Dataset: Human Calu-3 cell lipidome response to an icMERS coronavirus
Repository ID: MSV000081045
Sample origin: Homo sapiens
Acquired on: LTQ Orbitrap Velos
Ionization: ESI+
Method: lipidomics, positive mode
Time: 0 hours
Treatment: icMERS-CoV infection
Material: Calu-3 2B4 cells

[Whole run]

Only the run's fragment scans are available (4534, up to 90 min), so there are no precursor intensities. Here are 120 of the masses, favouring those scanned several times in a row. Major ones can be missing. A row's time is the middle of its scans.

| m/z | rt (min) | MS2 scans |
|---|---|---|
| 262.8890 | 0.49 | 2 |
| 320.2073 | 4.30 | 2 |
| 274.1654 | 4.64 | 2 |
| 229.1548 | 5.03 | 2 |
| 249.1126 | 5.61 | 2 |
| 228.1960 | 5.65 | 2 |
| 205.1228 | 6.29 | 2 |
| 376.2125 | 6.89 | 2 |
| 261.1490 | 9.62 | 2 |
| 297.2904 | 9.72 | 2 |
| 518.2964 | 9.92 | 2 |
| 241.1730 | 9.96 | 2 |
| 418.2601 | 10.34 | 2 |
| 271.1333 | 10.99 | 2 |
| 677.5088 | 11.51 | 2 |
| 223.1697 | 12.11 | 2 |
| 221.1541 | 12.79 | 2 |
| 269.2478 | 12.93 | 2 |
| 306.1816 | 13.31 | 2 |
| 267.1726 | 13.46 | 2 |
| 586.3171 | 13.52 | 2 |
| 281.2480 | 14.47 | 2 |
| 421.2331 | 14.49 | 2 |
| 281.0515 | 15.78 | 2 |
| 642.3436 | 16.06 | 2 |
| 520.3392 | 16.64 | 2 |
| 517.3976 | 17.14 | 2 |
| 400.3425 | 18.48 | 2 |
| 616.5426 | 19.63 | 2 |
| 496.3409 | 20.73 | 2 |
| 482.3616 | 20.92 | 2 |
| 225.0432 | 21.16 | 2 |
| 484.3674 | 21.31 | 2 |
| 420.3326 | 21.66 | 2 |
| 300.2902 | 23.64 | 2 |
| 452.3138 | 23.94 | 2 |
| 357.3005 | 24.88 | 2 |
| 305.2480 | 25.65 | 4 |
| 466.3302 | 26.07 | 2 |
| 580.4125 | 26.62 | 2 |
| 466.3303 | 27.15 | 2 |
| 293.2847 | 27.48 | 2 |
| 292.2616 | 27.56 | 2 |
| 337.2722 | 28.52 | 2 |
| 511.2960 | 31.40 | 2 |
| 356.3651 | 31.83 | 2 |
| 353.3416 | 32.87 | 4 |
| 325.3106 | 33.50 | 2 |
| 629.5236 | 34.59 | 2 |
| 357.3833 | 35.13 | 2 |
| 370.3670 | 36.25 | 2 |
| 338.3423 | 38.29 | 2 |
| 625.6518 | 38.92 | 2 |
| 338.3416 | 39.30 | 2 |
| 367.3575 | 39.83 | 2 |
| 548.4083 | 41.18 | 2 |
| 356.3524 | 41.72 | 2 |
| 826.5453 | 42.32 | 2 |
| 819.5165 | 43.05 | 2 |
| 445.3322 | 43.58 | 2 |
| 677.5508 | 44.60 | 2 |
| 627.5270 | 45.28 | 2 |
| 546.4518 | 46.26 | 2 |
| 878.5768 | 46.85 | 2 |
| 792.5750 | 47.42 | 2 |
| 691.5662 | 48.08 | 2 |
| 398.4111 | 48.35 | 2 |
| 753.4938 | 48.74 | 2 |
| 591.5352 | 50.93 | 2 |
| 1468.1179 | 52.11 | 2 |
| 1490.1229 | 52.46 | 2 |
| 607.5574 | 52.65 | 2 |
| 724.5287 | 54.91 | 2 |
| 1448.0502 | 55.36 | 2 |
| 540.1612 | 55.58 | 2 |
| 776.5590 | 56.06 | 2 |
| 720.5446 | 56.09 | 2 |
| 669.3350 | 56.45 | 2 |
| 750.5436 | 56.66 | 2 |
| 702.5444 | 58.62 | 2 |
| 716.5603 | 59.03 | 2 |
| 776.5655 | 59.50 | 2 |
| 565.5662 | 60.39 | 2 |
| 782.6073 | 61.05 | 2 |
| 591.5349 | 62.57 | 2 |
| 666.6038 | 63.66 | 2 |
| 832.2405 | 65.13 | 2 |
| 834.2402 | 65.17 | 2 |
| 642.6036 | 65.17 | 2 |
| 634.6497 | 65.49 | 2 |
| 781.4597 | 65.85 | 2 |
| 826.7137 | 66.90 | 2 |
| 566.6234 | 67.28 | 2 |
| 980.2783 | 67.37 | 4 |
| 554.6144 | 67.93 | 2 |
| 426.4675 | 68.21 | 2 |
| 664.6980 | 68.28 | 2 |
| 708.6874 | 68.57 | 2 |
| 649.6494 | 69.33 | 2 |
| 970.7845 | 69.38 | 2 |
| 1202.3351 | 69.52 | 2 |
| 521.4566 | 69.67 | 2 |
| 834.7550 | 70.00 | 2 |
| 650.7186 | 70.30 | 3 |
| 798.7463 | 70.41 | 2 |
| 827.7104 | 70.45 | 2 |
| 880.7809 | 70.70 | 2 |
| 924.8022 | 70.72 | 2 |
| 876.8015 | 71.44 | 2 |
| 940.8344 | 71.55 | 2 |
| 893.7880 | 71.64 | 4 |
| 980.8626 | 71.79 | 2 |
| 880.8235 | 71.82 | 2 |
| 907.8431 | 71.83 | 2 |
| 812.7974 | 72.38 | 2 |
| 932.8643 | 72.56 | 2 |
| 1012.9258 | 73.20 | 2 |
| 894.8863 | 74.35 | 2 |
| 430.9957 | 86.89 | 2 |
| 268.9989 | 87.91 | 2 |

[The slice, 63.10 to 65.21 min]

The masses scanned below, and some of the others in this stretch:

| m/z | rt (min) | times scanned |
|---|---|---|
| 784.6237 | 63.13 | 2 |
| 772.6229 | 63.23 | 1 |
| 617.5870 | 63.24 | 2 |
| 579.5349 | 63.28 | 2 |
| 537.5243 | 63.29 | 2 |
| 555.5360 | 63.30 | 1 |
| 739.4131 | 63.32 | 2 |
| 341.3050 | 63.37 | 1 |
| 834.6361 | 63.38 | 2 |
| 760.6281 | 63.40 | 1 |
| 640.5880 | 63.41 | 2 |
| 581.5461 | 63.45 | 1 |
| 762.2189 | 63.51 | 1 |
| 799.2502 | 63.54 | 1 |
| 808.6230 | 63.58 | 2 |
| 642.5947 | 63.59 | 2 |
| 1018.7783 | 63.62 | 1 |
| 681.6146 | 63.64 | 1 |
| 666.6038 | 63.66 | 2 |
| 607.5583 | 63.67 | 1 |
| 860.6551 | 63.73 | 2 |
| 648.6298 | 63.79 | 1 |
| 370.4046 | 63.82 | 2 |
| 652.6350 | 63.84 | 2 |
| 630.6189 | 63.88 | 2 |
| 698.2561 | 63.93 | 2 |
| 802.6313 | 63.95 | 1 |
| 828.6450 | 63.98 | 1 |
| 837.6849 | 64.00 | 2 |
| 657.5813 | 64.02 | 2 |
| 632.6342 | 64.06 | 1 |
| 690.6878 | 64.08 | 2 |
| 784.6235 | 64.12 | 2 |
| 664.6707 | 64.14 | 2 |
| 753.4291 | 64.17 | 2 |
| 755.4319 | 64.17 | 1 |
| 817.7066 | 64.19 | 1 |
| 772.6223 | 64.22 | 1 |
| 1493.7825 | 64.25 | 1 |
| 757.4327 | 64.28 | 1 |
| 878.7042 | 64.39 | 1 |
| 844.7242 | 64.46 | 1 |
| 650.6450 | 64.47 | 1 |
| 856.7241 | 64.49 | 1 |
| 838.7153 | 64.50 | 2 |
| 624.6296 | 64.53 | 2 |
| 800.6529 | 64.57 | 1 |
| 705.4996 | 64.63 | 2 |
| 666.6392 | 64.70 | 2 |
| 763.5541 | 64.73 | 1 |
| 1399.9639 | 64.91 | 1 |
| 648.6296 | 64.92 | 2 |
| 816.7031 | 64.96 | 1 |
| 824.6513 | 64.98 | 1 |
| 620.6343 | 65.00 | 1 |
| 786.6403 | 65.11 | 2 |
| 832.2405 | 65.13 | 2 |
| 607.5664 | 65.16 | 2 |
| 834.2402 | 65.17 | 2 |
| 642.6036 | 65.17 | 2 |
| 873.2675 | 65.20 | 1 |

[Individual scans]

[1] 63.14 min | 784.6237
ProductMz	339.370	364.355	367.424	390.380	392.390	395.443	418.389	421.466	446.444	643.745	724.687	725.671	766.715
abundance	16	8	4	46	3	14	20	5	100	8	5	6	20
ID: The ion is C45H87NO7P+. This scan alone may not settle the call.

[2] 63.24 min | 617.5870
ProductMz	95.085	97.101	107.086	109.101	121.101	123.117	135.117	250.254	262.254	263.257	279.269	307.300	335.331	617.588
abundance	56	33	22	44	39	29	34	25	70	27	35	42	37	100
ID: Ion formula probably C41H77O3+. This scan alone may not settle the call.
Assigned peaks:
- 617.588 = precursor
- 335.331 = C23H43O+
- 307.300 = C21H39O+
- 279.269 = C19H35O+
- 135.117 = C10H15+
- 123.117 = C9H15+
- 121.101 = C9H13+
- 109.101 = C8H13+
- 107.086 = C8H11+
- 97.101 = C7H13+
- 95.085 = C7H11+

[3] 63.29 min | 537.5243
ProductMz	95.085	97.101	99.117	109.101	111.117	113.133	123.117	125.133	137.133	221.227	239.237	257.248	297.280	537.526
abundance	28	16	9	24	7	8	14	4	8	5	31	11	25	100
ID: Ion formula probably C35H69O3+. Another ion of the same compound would help confirm this.
Assigned peaks:
- 537.526 = precursor
- 297.280 = C19H37O2+
- 257.248 = C16H33O2+
- 239.237 = C16H31O+
- 221.227 = C16H29+
- 137.133 = C10H17+
- 125.133 = C9H17+
- 123.117 = C9H15+
- 113.133 = C8H17+
- 111.117 = C8H15+
- 109.101 = C8H13+
- 99.117 = C7H15+
- 97.101 = C7H13+
- 95.085 = C7H11+

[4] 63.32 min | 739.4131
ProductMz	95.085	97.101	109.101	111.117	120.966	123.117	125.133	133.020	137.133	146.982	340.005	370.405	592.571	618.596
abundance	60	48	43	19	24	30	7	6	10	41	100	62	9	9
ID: Low-mass fragments fit 137.133 C10H17+, 125.133 C9H17+, 123.117 C9H15+, 111.117 C8H15+, 109.101 C8H13+, 97.101 C7H13+, 95.085 C7H11+.

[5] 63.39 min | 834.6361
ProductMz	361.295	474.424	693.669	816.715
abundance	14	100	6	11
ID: The ion is C49H89NO7P+. Likely class: Glycerophospholipids. This scan alone may not settle the call.

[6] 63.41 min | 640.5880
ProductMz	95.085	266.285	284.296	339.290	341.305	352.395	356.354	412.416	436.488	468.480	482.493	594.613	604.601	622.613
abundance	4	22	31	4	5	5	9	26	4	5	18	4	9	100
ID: The ion is C39H78NO5+.

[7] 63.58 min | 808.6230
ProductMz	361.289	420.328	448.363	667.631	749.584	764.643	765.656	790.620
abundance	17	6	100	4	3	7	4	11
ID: The ion is C47H87NO7P+. This scan alone may not settle the call.

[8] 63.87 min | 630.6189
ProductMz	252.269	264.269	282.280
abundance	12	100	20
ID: A weak lead: Cer 42:2;O2, C42H81NO3, [M+H-H2O]+.
Assigned peaks:
- 282.280 = C18H36NO+
- 264.269 = C18H34N+
- 252.269 = C17H34N+

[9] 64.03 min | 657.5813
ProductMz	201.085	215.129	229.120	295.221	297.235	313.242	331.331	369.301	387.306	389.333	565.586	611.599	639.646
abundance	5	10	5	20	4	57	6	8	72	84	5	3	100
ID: The ion is C43H77O4+. This scan alone may not settle the call. Some main peaks are unassigned, so the spectrum may be mixed.

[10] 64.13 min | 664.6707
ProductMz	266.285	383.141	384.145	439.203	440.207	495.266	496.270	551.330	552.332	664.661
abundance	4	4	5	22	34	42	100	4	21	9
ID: Reads as inorganic or metal-containing ion. This scan alone may not settle the call.

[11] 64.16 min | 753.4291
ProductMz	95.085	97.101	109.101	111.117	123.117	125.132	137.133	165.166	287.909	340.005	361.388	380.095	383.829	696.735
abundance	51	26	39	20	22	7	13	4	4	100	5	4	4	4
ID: Low-mass fragments fit 137.133 C10H17+, 125.132 C9H17+, 123.117 C9H15+, 111.117 C8H15+, 109.101 C8H13+, 97.101 C7H13+, 95.085 C7H11+.

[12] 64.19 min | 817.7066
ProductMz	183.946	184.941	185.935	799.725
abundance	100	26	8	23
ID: Ion formula probably C47H96N2O6P+. The selected precursor is its M+2 isotope peak.

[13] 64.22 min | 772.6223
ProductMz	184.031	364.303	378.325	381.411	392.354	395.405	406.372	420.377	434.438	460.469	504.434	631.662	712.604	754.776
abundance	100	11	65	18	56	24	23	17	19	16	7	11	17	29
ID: A weak lead: PC 36:0, C44H88NO8P, [M+H-H2O]+.
Assigned peaks:
- 712.604 = C42H83NO5P+
- 434.438 = C29H56NO+
- 392.354 = C25H46NO2+
- 381.411 = C26H53O+

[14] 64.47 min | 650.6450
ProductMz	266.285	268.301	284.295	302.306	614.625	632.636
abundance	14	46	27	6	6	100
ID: A weak lead: Cer 42:1;O2, C42H83NO3, [M+H]+.
Assigned peaks:
- 632.636 = C42H82NO2+
- 614.625 = C42H80NO+
- 302.306 = C18H40NO2+
- 284.295 = C18H38NO+
- 268.301 = C18H38N+
- 266.285 = C18H36N+

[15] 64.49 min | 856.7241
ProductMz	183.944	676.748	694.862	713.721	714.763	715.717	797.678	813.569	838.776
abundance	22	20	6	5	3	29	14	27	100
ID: Ion formula probably C50H98NO9+. This scan alone may not settle the call. Some main peaks are unassigned, so the spectrum may be mixed.

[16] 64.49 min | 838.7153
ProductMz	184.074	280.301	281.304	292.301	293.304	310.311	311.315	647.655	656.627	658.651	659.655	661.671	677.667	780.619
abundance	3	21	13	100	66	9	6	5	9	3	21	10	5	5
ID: A weak lead: HexCer 44:2;O2, C50H95NO8, [M+H]+.
Assigned peaks:
- 310.311 = C20H40NO+
- 292.301 = C20H38N+
- 280.301 = C19H38N+

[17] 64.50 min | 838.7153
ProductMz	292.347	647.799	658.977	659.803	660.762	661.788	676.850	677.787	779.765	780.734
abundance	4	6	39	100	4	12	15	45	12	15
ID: The ion is C50H96NO8+. This scan alone may not settle the call. Some main peaks are unassigned, so the spectrum may be mixed.

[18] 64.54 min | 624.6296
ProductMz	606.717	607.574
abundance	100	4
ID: The ion is C40H82NO3+. This scan alone may not settle the call. Some main peaks are unassigned, so the spectrum may be mixed.

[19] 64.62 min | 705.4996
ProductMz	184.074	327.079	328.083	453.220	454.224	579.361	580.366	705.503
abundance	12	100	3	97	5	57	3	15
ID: Ion formula probably C45H70O4P+.
Possible structures for C45H69O4P [M+H]+ (probability):
- tris(2-nonylphenyl) phosphate, CCCCCCCCCc1ccccc1OP(=O)(Oc1ccccc1CCCCCCCCC)Oc1ccccc1CCCCCCCCC (0.09)
- tris[2-(7-methyloctyl)phenyl] phosphate, CC(C)CCCCCCc1ccccc1OP(=O)(Oc1ccccc1CCCCCCC(C)C)Oc1ccccc1CCCCCCC(C)C (0.07)
- tris(4-nonylphenyl) phosphate, CCCCCCCCCc1ccc(OP(=O)(Oc2ccc(CCCCCCCCC)cc2)Oc2ccc(CCCCCCCCC)cc2)cc1 (0.07)
- CCCCCCC(C)(C)c1ccc(OP(=O)(Oc2ccc(C(C)(C)CCCCCC)cc2)Oc2ccc(C(C)(C)CCCCCC)cc2)cc1 (in silico) (0.04)
- none of these (0.73)
Assigned peaks:
- 705.503 = precursor
- 579.361 = C36H52O4P+
- 453.220 = C27H34O4P+
- 327.079 = C18H16O4P+

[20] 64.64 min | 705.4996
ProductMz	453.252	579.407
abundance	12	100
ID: Ion formula probably C42H70N2NaO3S+. This scan alone may not settle the call.
Assigned peaks:
- 579.407 = C35H58NNaO2S+•

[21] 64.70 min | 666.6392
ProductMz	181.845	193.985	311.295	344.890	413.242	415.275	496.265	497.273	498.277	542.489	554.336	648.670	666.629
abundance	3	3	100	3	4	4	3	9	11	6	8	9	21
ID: Ion formula probably C42H84NO4+.
Possible structures for C42H84NO4 [M]+ (probability):
- dimethylbis[2-(octadecanoyloxy)ethyl]azanium, CCCCCCCCCCCCCCCCCC(=O)OCC[N+](C)(C)CCOC(=O)CCCCCCCCCCCCCCCCC (0.36)
- none of these (0.64)
Assigned peaks:
- 311.295 = C20H39O2+

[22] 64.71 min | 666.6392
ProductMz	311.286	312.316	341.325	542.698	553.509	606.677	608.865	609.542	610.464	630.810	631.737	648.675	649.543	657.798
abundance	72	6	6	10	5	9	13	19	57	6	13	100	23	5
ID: Ion formula probably C42H84NO4+. Some main peaks are unassigned, so the spectrum may be mixed.

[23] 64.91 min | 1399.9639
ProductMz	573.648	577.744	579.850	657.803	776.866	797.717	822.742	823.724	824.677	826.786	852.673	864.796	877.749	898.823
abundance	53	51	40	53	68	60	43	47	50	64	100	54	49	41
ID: Ion formula probably C75H142NaO17P2+. Some main peaks are unassigned, so the spectrum may be mixed.

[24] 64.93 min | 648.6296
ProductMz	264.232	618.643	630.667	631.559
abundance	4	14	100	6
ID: Reads as inorganic or metal-containing ion.

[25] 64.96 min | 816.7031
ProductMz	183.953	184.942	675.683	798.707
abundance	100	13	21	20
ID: Ion formula probably C47H96N2O6P+. The selected precursor is its M+1 isotope peak.

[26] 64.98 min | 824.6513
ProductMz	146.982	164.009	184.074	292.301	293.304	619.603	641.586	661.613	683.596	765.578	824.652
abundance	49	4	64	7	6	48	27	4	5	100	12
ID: A weak lead: PC O-38:1, C46H92NO7P, [M+Na]+.
Assigned peaks:
- 824.652 = precursor
- 765.578 = C43H83NaO7P+
- 292.301 = C20H38N+
- 164.009 = C2H8NNaO4P+
- 146.982 = C2H5NaO4P+

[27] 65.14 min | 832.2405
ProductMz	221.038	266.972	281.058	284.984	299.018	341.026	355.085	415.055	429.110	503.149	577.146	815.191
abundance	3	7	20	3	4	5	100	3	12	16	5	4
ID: Reads as siloxane background ion. This scan alone may not settle the call.

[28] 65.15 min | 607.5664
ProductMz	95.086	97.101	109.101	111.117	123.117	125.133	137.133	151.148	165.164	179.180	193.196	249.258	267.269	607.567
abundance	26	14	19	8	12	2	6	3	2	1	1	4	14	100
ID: The ion is C39H75O4+. Likely class: Glycerolipids.
Assigned peaks:
- 607.567 = precursor
- 267.269 = C18H35O+
- 249.258 = C18H33+
- 193.196 = C14H25+
- 179.180 = C13H23+
- 165.164 = C12H21+
- 151.148 = C11H19+
- 137.133 = C10H17+
- 125.133 = C9H17+
- 123.117 = C9H15+
- 111.117 = C8H15+
- 109.101 = C8H13+
- 97.101 = C7H13+
- 95.086 = C7H11+

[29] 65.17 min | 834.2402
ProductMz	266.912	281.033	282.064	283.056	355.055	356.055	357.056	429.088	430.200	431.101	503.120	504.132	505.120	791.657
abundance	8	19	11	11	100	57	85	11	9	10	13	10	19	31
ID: Reads as siloxane background ion. This scan alone may not settle the call.

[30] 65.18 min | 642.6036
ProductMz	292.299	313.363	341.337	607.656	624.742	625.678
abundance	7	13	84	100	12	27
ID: Ion formula probably C39H80NO5+. Some main peaks are unassigned, so the spectrum may be mixed.

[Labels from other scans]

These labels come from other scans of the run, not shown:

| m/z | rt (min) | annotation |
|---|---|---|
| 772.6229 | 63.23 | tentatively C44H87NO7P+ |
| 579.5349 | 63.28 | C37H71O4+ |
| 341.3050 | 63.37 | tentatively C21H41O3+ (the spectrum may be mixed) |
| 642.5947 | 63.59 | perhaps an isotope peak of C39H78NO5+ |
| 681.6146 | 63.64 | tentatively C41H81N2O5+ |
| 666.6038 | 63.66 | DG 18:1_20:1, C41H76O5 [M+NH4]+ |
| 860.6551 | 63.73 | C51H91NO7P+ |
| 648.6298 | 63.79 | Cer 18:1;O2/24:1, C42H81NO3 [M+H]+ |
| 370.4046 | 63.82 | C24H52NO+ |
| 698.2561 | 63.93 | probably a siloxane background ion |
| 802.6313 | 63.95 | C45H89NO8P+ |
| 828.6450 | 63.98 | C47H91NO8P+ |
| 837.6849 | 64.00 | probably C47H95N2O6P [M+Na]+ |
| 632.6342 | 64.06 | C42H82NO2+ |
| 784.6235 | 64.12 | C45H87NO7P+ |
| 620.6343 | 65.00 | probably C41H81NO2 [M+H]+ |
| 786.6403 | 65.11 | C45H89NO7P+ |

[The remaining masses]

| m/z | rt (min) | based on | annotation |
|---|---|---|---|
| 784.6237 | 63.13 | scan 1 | probably C45H87NO7P+ |
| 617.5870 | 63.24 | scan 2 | tentatively C41H77O3+ |
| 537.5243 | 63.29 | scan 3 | tentatively C35H69O3+ |
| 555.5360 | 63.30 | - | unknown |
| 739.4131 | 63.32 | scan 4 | unknown |
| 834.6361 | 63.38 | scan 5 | probably C49H89NO7P+ |
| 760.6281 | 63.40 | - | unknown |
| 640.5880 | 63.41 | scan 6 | probably C39H78NO5+ |
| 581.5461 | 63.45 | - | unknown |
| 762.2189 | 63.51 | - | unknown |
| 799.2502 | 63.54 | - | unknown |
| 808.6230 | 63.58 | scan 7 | probably C47H87NO7P+ |
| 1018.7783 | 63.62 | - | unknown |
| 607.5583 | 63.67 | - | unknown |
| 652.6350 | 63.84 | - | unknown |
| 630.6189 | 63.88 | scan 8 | tentatively Cer 42:2;O2, C42H81NO3 [M+H-H2O]+ |
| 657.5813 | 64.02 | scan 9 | probably C43H77O4+ (the spectrum may be mixed) |
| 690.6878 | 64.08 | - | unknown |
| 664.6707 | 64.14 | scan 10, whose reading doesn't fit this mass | unknown |
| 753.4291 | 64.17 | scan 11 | unknown |
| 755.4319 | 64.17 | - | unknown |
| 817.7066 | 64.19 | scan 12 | perhaps an isotope peak of C47H96N2O6P+ |
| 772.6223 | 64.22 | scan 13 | tentatively PC 36:0, C44H88NO8P [M+H-H2O]+ |
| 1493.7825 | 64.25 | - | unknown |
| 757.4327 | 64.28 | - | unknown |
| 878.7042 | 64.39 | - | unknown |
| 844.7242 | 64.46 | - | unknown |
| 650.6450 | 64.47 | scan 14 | tentatively Cer 42:1;O2, C42H83NO3 [M+H]+ |
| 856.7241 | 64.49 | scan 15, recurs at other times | tentatively C50H98NO9+ (the spectrum may be mixed) (perhaps background, or a peak's tail) |
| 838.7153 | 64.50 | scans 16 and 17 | tentatively HexCer 44:2;O2, C50H95NO8 [M+H]+ |
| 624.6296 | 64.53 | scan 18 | probably C40H82NO3+ (the spectrum may be mixed) |
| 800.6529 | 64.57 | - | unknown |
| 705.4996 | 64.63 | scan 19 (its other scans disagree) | tentatively C45H70O4P+ |
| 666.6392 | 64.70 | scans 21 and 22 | tentatively C42H84NO4+ |
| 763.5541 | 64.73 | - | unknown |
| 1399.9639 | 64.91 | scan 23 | tentatively C75H142NaO17P2+ (the spectrum may be mixed) |
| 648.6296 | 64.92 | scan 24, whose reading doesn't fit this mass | unknown |
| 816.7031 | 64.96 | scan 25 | perhaps an isotope peak of C47H96N2O6P+ |
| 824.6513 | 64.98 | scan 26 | tentatively PC O-38:1, C46H92NO7P [M+Na]+ |
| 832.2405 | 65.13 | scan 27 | probably a siloxane background ion |
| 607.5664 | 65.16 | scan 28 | C39H75O4+ |
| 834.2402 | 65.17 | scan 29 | probably a siloxane background ion |
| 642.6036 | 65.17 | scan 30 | tentatively C39H80NO5+ (the spectrum may be mixed) |
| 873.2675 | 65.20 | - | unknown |